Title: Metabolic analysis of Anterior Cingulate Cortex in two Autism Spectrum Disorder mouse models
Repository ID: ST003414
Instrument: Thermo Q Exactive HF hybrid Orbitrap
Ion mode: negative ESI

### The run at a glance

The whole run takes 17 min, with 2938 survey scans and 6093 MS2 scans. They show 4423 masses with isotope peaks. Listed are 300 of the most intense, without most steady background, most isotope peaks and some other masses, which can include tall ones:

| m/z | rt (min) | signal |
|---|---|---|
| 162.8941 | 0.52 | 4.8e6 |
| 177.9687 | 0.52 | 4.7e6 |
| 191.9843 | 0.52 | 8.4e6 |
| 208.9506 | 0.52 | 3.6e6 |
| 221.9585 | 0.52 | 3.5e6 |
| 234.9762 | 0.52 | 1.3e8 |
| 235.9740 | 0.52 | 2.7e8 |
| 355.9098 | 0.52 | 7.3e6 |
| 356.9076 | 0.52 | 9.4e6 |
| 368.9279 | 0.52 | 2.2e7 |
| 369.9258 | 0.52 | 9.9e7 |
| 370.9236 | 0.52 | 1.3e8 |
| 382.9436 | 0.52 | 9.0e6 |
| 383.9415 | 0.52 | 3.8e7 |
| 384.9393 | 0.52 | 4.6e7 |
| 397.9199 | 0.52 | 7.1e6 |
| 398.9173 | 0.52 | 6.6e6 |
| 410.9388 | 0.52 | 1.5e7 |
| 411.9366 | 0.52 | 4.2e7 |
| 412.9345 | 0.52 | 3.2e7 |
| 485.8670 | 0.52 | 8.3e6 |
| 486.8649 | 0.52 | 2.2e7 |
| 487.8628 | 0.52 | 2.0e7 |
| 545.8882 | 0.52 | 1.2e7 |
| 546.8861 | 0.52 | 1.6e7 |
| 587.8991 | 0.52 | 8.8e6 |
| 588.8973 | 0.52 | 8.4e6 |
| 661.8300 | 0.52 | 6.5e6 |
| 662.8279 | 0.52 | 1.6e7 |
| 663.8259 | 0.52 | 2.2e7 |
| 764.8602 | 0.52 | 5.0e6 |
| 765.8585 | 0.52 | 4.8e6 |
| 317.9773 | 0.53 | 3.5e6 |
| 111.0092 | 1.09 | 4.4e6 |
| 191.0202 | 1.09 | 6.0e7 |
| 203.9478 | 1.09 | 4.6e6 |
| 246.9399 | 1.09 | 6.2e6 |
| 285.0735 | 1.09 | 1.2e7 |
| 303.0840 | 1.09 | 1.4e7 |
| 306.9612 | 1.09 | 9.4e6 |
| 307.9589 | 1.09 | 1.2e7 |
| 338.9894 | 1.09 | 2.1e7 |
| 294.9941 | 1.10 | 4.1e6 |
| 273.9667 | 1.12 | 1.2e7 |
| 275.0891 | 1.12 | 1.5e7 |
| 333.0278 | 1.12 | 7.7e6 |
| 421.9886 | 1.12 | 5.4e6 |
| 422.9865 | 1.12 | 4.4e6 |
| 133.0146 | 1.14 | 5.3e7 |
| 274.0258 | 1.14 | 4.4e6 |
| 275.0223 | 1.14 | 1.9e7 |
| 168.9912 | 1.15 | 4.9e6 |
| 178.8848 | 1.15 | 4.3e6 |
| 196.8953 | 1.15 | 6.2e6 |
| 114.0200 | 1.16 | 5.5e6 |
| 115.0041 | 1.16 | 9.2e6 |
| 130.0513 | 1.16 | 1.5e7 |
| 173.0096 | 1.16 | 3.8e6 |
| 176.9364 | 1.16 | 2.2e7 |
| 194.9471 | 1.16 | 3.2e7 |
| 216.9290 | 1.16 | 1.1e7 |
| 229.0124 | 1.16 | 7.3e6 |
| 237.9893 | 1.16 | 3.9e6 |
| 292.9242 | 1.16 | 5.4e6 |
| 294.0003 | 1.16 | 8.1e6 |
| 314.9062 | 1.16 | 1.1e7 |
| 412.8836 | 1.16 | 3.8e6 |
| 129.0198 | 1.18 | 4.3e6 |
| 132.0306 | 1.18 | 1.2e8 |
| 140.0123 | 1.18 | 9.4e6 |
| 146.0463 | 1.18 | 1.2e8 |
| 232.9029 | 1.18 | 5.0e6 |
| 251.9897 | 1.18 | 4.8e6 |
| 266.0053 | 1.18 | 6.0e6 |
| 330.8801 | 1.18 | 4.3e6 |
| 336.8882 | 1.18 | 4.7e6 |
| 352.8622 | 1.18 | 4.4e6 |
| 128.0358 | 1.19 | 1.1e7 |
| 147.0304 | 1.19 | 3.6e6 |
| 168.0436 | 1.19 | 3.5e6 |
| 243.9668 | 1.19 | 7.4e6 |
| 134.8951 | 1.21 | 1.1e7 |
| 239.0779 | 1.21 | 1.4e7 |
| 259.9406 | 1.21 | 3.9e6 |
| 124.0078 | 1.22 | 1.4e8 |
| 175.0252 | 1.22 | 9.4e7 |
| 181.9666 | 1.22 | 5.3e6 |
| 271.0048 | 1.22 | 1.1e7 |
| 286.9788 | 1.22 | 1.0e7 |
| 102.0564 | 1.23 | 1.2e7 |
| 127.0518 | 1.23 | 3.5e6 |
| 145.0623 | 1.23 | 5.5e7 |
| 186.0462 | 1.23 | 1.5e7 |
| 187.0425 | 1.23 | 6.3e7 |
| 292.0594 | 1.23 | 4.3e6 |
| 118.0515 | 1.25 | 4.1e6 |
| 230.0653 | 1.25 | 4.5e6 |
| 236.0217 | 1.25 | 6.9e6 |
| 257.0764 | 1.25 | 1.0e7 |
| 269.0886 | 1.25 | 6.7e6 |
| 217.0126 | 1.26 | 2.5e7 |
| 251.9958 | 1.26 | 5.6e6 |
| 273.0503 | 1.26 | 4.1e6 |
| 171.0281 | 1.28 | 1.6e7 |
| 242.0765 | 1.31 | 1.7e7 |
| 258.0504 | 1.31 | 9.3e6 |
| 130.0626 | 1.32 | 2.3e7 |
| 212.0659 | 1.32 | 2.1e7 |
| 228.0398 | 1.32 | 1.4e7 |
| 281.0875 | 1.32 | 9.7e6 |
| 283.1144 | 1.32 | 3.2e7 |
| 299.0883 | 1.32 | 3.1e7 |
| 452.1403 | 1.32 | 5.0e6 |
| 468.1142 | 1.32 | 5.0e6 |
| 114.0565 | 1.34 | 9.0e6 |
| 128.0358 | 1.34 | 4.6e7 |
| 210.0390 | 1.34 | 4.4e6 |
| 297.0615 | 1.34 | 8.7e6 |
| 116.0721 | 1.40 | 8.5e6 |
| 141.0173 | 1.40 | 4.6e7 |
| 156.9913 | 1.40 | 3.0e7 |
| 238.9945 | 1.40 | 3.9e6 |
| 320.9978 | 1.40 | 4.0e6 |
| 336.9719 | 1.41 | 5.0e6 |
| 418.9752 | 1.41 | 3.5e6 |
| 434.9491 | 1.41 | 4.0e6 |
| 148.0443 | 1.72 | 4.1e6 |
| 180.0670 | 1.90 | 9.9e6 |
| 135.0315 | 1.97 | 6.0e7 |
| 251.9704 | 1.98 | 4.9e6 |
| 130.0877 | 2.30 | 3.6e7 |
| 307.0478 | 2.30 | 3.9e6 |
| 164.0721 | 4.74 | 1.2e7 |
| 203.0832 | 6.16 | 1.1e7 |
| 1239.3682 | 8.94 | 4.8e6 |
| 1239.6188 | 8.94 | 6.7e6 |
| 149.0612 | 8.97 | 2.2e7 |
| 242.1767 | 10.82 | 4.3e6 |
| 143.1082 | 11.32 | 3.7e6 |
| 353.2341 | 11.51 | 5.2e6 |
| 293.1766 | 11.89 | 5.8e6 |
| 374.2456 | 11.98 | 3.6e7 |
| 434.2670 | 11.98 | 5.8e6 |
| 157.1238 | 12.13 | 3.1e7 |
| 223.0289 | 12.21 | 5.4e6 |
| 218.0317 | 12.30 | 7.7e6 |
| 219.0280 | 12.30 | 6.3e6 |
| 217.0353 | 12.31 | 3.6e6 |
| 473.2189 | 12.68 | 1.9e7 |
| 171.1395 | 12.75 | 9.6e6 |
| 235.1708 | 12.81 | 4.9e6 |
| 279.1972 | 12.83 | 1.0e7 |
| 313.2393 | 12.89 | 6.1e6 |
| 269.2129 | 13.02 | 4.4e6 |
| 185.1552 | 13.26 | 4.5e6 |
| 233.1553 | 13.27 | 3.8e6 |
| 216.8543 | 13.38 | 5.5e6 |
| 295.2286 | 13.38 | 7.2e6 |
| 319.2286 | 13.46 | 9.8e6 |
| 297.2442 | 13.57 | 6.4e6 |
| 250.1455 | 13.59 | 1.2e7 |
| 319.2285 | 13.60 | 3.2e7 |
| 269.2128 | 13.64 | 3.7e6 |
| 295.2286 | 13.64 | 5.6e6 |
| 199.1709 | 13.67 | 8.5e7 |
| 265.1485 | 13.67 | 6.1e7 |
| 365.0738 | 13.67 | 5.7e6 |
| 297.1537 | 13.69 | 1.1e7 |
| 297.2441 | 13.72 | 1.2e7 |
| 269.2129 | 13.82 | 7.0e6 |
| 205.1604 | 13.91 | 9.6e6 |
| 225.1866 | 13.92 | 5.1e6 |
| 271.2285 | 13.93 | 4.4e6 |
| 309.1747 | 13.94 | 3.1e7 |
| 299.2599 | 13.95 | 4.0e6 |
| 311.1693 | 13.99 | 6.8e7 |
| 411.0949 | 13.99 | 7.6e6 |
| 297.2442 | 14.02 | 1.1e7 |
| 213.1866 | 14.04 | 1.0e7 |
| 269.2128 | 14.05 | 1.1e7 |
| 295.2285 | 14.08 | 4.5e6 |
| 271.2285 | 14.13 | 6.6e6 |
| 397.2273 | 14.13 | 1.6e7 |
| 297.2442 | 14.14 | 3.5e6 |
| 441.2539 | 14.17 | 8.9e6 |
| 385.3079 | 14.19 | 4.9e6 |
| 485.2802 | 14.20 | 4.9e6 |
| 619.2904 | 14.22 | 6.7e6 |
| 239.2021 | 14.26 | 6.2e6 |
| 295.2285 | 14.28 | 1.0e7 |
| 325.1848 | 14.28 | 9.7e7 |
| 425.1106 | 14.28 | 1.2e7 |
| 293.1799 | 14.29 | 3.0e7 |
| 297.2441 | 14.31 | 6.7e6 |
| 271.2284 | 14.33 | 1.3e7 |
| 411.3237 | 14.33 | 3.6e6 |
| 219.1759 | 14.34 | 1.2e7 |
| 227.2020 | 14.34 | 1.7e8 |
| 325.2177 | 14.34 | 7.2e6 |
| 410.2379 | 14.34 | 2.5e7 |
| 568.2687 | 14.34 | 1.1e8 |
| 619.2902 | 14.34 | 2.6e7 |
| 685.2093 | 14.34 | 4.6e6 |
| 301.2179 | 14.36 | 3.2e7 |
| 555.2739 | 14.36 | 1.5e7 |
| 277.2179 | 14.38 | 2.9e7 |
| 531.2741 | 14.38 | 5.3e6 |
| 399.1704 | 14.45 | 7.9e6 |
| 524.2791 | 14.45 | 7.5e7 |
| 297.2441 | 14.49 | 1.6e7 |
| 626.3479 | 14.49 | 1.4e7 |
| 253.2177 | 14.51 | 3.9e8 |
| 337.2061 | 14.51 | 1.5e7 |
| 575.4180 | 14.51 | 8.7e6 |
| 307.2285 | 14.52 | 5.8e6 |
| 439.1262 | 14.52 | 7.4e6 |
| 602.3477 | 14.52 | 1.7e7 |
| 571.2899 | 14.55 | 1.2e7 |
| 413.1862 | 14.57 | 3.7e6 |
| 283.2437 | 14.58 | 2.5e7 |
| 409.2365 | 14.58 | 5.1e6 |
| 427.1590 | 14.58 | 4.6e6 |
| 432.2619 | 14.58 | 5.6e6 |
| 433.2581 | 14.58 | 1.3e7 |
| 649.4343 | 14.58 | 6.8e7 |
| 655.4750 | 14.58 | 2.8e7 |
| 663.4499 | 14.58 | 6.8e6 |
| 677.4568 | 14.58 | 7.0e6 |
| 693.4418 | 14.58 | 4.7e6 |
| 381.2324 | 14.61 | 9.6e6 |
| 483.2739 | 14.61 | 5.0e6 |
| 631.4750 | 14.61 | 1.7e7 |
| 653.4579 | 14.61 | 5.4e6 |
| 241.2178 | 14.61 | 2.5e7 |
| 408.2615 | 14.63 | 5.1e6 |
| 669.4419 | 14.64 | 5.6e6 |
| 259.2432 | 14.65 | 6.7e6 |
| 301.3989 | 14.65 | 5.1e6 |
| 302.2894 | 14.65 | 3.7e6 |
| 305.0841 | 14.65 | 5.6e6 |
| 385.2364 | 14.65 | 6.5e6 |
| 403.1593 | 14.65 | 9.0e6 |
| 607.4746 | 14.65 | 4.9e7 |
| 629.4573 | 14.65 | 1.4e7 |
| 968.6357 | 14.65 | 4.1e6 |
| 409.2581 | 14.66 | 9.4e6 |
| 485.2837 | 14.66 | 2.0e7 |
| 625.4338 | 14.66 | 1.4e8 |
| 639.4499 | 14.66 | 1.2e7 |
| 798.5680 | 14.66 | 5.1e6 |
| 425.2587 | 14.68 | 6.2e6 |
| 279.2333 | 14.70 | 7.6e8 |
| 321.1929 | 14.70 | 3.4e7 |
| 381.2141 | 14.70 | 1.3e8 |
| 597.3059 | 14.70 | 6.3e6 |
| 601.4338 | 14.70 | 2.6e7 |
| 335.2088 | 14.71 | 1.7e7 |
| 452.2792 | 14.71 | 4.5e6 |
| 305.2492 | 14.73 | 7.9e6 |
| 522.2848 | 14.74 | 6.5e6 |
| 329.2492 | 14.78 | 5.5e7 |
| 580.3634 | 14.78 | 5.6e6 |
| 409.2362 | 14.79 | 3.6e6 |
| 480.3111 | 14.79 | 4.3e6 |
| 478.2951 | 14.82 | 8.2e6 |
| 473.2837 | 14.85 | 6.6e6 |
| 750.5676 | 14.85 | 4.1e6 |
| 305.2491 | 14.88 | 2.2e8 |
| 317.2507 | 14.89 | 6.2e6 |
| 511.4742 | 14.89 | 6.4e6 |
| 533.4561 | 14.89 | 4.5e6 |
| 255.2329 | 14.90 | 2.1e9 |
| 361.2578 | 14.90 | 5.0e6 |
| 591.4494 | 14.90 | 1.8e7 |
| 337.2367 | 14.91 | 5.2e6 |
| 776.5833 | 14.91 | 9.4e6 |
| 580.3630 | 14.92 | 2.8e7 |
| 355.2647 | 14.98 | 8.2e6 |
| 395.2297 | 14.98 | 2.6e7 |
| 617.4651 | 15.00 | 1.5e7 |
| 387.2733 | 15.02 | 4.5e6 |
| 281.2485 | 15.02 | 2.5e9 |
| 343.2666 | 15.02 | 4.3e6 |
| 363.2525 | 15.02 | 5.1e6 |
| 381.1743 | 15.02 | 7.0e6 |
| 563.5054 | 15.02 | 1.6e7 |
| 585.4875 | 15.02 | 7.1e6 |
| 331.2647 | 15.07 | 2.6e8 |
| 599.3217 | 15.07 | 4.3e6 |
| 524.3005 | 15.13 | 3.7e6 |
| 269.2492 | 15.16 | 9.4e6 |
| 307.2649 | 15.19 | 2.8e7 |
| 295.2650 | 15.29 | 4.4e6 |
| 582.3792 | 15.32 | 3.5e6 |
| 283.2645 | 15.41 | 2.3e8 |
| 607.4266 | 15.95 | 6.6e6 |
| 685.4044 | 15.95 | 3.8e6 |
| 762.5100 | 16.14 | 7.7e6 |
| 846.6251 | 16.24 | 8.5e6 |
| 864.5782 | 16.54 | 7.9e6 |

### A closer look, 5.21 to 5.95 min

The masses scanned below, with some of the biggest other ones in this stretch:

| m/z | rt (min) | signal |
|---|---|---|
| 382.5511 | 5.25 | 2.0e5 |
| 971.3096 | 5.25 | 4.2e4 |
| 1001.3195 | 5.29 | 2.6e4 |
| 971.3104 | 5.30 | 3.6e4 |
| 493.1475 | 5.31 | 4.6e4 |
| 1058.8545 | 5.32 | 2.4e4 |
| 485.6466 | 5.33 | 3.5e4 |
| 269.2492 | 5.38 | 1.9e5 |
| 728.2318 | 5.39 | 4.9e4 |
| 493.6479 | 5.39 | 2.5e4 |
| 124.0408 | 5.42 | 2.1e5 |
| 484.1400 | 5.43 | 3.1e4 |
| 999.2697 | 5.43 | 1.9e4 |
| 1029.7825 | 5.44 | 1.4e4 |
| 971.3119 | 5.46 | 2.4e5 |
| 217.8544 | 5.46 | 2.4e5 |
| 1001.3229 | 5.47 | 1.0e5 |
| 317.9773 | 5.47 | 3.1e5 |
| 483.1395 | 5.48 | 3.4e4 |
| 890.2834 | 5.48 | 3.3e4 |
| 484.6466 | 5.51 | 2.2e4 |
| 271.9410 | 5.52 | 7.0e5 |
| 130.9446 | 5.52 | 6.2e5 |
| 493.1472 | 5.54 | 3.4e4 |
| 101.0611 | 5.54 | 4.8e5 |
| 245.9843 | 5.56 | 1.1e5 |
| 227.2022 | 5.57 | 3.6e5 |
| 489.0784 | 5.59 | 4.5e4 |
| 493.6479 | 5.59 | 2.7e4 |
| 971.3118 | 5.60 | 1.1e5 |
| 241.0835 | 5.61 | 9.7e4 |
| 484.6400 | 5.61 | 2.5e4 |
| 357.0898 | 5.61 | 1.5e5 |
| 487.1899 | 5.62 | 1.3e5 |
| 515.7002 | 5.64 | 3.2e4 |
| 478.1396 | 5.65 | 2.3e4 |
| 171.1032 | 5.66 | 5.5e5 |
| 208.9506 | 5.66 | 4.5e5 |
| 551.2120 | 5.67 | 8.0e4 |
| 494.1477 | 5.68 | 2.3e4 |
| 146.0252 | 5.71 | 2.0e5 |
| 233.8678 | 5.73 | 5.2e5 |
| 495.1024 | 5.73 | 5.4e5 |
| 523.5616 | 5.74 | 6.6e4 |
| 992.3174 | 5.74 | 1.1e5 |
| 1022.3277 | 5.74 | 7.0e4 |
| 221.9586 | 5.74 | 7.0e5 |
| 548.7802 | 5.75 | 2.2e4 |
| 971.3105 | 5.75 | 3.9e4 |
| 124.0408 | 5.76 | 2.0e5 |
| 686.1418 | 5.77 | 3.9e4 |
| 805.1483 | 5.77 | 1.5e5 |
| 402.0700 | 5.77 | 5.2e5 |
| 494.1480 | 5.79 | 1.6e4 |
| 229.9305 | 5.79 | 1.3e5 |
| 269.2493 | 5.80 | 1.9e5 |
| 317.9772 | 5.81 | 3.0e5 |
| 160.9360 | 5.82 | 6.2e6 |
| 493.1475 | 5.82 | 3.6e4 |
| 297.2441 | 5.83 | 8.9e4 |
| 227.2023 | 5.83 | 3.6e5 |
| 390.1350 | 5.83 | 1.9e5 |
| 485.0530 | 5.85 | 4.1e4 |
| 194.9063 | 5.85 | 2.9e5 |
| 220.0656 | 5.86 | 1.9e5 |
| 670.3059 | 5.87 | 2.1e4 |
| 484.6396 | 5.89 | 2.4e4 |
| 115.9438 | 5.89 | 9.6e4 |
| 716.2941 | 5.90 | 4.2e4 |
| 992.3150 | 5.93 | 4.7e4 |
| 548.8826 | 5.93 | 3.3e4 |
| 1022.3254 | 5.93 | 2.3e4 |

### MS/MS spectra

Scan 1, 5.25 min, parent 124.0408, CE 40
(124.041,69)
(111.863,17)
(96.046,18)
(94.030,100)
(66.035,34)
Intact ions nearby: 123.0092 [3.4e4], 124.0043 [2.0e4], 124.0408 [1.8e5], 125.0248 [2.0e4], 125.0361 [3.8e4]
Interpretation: C6H6NO2-; most likely C6H7NO2 as [M-H]-. No structure assigned. (p = 1.00). Class: Organooxygen compounds.
Fragment ions:
- 124.041 C6H6NO2- precursor
- 96.046 C5H6NO-
- 94.030 C5H4NO-
- 66.035 C4H4N-
Candidates for C6H7NO2 [M-H]-, with the chance of each:
- 5-(hydroxymethyl)-1H-pyrrole-2-carbaldehyde, O=Cc1ccc(CO)[nH]1, p=24%
- 4-(hydroxymethyl)-1H-pyrrole-2-carbaldehyde, O=Cc1cc(CO)c[nH]1, p=13%
- 3-(hydroxymethyl)-1H-pyrrole-2-carbaldehyde, O=Cc1[nH]ccc1CO, p=9%
- not listed, p=54%

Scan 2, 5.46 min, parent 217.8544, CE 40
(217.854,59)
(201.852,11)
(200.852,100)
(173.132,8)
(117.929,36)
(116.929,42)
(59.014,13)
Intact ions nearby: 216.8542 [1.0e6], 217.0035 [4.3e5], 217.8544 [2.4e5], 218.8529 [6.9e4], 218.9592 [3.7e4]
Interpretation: Likely inorganic or metal-containing ion. (p = 0.80)

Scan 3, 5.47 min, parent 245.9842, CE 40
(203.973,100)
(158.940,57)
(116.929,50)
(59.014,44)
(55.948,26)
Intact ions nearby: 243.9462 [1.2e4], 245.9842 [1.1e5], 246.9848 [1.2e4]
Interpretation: Likely inorganic or metal-containing ion. (p = 0.80)

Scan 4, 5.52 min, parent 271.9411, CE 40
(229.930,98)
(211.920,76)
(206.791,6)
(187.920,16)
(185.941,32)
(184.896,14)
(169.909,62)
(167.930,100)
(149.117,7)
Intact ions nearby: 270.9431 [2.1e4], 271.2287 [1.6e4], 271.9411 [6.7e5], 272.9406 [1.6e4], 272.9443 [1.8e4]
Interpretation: Likely inorganic or metal-containing ion. (p = 0.80)

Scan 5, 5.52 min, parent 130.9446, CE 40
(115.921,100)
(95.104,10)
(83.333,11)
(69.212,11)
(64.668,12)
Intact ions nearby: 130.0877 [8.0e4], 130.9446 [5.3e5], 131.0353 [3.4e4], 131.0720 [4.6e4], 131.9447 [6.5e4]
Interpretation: Likely inorganic or metal-containing ion. This scan alone may not settle the call. (p = 0.78)

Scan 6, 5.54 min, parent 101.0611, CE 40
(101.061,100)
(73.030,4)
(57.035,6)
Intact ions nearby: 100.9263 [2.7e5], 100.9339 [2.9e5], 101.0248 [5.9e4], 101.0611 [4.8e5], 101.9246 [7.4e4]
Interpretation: C5H9O2-; most likely C5H10O2 as [M-H]-. No structure assigned. (p = 0.96).
Fragment ions:
- 101.061 C5H9O2- precursor
- 73.030 C3H5O2-
- 57.035 C3H5O-
Candidates for C5H10O2 [M-H]-, with the chance of each:
- isovalerate, CC(C)CC(=O)O, p=8%
- 2-methylbutanoate, CCC(C)C(=O)O, p=8%
- Pivalic acid, CC(C)(C)C(=O)O, p=6%
- not listed, p=78%

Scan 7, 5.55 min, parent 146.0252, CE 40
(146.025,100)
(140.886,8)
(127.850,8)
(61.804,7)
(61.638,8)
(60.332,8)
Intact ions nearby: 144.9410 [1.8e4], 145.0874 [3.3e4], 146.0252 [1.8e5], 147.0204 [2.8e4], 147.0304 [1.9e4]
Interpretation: Ion formula C8H4NO2-; adduct and structure open. This scan alone may not settle the call.

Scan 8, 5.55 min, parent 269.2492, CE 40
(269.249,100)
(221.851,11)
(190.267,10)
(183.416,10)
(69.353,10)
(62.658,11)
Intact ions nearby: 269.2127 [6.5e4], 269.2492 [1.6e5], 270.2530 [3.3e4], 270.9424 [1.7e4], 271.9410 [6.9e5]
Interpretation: Best ion formula, uncertain: C17H33O2-. This scan alone may not settle the call.

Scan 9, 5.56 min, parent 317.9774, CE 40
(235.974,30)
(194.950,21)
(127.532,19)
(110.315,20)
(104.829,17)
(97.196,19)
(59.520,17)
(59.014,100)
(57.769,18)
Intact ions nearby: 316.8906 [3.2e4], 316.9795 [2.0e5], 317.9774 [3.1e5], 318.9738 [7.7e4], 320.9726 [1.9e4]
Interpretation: Probably not a sample metabolite as such: salt cluster ion, C6H11NO8PNaK-. This scan alone may not settle the call. (p = 0.93)

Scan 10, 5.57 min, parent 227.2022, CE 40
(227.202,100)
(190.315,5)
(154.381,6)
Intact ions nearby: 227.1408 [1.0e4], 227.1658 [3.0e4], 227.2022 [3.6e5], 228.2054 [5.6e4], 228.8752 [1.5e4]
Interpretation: Ion formula C14H27O2-; adduct and structure open. This scan alone may not settle the call.

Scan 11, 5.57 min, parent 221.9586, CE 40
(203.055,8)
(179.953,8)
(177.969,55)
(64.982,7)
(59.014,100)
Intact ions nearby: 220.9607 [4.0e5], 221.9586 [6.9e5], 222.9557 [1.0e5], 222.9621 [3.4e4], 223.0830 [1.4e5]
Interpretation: Mass differences fit CO2 to 177.969.

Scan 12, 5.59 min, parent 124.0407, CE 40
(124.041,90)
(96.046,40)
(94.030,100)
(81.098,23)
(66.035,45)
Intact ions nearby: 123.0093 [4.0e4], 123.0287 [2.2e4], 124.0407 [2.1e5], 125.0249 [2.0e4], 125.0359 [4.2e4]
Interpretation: C6H6NO2-; most likely C6H7NO2 as [M-H]-. No structure assigned. (p = 0.99). Class: Organooxygen compounds.
Fragment ions:
- 124.041 C6H6NO2- precursor
- 96.046 C5H6NO-
- 94.030 C5H4NO-
- 66.035 C4H4N-
Candidates for C6H7NO2 [M-H]-, with the chance of each:
- 5-(hydroxymethyl)-1H-pyrrole-2-carbaldehyde, O=Cc1ccc(CO)[nH]1, p=24%
- 4-(hydroxymethyl)-1H-pyrrole-2-carbaldehyde, O=Cc1cc(CO)c[nH]1, p=13%
- 3-(hydroxymethyl)-1H-pyrrole-2-carbaldehyde, O=Cc1[nH]ccc1CO, p=9%
- not listed, p=54%

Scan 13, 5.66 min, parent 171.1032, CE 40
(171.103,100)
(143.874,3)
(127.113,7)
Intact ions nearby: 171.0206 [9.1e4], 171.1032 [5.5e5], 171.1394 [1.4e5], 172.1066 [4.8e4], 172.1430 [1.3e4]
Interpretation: Ion formula C9H15O3-; adduct and structure open. This scan alone may not settle the call. (p = 0.95).
Fragment ions:
- 171.103 C9H15O3- precursor
- 127.113 C8H15O-

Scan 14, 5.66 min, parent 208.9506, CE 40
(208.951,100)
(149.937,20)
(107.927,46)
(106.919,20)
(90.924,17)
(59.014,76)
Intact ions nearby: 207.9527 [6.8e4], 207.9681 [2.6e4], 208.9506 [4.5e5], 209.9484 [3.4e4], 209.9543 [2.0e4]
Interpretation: Likely inorganic or metal-containing ion. (p = 0.80)

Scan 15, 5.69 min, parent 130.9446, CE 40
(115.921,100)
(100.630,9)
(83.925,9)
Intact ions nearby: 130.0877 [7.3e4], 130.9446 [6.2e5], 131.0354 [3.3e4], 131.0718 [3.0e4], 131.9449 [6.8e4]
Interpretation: Likely inorganic or metal-containing ion. This scan alone may not settle the call. (p = 0.78)

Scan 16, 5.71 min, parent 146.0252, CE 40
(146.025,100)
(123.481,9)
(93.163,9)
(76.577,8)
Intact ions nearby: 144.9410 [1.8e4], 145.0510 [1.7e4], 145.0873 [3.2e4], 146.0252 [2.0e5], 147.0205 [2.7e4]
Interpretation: Best ion formula, uncertain: C8H4NO2-. This scan alone may not settle the call.

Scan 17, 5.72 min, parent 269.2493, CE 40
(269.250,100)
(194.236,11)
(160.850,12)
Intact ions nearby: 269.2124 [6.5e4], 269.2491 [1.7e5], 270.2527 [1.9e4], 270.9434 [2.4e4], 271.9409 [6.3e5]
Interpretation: Best ion formula, uncertain: C17H33O2-. This scan alone may not settle the call.

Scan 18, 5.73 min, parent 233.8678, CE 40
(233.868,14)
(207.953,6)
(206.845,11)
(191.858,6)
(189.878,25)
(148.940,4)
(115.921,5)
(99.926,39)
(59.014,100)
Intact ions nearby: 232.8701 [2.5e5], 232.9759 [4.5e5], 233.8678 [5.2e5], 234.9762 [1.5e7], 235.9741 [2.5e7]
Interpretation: Likely inorganic or metal-containing ion. (p = 0.80)

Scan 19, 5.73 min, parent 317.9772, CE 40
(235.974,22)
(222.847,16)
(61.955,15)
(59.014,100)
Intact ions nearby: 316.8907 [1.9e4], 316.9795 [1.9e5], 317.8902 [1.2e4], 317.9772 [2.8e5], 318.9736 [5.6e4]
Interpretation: Probably not a sample metabolite as such: salt cluster ion, C6H11NO8PNaK-. This scan alone may not settle the call. (p = 0.83)

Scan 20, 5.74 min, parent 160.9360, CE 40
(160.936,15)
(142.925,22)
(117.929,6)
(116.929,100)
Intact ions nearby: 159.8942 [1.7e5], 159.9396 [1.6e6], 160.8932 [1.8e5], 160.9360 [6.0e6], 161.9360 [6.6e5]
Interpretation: Likely inorganic or metal-containing ion. (p = 0.80)

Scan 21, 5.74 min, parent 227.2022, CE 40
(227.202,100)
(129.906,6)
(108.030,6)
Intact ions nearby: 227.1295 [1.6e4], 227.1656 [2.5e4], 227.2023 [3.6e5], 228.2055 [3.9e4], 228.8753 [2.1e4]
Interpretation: Best ion formula, uncertain: C14H27O2-. This scan alone may not settle the call.

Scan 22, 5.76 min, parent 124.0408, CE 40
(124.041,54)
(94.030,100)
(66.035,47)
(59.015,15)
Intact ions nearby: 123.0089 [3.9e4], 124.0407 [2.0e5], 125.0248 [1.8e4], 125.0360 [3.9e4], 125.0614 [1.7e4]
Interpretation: C6H6NO2-; most likely C6H7NO2 as [M-H]-. No structure assigned. (p = 0.89).
Fragment ions:
- 124.041 C6H6NO2- precursor
- 94.030 C5H4NO-
- 66.035 C4H4N-
- 59.015 C2H3O2-
Candidates for C6H7NO2 [M-H]-, with the chance of each:
- 5-(hydroxymethyl)-1H-pyrrole-2-carbaldehyde, O=Cc1ccc(CO)[nH]1, p=11%
- 2-hydroxy-1-(1H-pyrrol-2-yl)ethanone, O=C(CO)c1ccc[nH]1 (in silico), p=6%
- 6-(hydroxymethyl)pyridin-3-ol, OCc1ccc(O)cn1, p=4%
- not listed, p=79%

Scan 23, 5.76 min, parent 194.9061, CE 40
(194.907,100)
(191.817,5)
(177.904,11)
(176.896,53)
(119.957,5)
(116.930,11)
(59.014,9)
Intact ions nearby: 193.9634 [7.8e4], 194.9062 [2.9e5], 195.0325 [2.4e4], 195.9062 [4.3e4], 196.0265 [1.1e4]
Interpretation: Likely inorganic or metal-containing ion. (p = 0.80)

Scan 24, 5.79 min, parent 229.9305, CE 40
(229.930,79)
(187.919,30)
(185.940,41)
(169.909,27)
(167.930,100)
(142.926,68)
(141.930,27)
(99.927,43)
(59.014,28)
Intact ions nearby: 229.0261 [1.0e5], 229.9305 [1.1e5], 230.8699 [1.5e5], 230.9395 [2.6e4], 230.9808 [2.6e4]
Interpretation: Likely inorganic or metal-containing ion. (p = 0.80)

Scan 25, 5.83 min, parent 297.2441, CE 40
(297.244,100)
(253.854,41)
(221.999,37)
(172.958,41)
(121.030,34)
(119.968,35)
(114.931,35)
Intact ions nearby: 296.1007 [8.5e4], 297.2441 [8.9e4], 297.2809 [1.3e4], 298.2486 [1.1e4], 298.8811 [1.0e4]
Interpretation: Best ion formula, uncertain: C18H33O3-. Some main peaks are unassigned, so the spectrum may be mixed.

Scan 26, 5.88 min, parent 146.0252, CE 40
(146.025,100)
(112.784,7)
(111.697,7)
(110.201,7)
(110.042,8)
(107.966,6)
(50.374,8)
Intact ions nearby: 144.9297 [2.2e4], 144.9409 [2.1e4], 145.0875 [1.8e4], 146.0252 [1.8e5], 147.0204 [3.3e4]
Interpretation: Best ion formula, uncertain: C8H4NO2-. This scan alone may not settle the call.

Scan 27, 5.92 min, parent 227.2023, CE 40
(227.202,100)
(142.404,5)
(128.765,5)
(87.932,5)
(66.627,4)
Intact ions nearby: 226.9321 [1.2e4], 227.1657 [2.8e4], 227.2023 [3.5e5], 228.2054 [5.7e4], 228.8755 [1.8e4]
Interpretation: Best ion formula, uncertain: C14H27O2-. This scan alone may not settle the call.

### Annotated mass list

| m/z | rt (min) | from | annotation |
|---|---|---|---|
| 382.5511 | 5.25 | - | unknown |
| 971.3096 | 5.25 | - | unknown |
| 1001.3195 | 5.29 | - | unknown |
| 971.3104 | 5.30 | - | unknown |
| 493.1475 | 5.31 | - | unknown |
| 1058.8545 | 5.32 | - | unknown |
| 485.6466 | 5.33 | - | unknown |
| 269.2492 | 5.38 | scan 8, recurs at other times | tentatively C17H33O2- (perhaps background, or a peak's tail) |
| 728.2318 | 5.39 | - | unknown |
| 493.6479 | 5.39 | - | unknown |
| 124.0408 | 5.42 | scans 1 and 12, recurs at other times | probably C6H7NO2 [M-H]- (perhaps background, or a peak's tail) |
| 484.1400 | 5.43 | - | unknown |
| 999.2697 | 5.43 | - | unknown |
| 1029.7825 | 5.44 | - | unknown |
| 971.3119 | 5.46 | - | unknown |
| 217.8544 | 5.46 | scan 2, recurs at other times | probably an inorganic or metal-containing ion (perhaps background, or a peak's tail) |
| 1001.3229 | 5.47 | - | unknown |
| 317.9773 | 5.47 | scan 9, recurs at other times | probably a salt cluster ion (perhaps background, or a peak's tail) |
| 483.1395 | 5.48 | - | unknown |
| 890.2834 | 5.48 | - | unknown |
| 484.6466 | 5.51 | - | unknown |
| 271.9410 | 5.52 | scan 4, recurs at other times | probably an inorganic or metal-containing ion (perhaps background, or a peak's tail) |
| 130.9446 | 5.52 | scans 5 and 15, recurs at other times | probably an inorganic or metal-containing ion (perhaps background, or a peak's tail) |
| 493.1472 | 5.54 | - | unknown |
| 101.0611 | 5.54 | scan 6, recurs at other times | probably C5H10O2 [M-H]- (perhaps background, or a peak's tail) |
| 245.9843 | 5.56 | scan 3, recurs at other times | probably an inorganic or metal-containing ion (perhaps background, or a peak's tail) |
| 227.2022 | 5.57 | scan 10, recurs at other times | probably C14H27O2- (perhaps background, or a peak's tail) |
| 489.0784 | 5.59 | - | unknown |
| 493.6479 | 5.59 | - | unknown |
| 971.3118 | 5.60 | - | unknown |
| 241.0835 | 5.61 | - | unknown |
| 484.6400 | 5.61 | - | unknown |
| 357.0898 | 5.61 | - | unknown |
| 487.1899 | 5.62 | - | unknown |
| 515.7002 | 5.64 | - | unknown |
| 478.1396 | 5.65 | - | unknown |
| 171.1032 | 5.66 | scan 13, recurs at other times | probably C9H15O3- (perhaps background, or a peak's tail) |
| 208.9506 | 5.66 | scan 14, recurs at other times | probably an inorganic or metal-containing ion (perhaps background, or a peak's tail) |
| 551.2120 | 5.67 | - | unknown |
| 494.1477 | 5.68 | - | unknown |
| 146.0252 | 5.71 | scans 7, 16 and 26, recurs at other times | probably C8H4NO2- (perhaps background, or a peak's tail) |
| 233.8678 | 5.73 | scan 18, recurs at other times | probably an inorganic or metal-containing ion (perhaps background, or a peak's tail) |
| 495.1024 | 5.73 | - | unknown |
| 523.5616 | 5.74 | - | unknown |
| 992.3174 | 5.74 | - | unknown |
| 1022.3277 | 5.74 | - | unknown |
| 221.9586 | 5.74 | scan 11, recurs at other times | unknown (perhaps background, or a peak's tail) |
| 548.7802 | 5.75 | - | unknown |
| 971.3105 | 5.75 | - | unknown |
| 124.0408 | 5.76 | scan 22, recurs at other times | probably C6H7NO2 [M-H]- (perhaps background, or a peak's tail) |
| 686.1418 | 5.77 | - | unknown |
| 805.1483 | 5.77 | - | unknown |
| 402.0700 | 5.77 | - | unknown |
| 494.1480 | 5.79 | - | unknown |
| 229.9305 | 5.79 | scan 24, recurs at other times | probably an inorganic or metal-containing ion (perhaps background, or a peak's tail) |
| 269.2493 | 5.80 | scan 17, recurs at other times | tentatively C17H33O2- (perhaps background, or a peak's tail) |
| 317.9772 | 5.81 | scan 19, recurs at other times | probably a salt cluster ion (perhaps background, or a peak's tail) |
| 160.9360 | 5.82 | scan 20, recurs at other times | probably an inorganic or metal-containing ion (perhaps background, or a peak's tail) |
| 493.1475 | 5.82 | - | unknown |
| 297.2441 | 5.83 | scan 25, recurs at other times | tentatively C18H33O3- (the spectrum may be mixed) (perhaps background, or a peak's tail) |
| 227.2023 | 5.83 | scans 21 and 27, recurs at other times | tentatively C14H27O2- (perhaps background, or a peak's tail) |
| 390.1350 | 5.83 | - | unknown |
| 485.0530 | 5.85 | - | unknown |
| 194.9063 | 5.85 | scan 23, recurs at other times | probably an inorganic or metal-containing ion (perhaps background, or a peak's tail) |
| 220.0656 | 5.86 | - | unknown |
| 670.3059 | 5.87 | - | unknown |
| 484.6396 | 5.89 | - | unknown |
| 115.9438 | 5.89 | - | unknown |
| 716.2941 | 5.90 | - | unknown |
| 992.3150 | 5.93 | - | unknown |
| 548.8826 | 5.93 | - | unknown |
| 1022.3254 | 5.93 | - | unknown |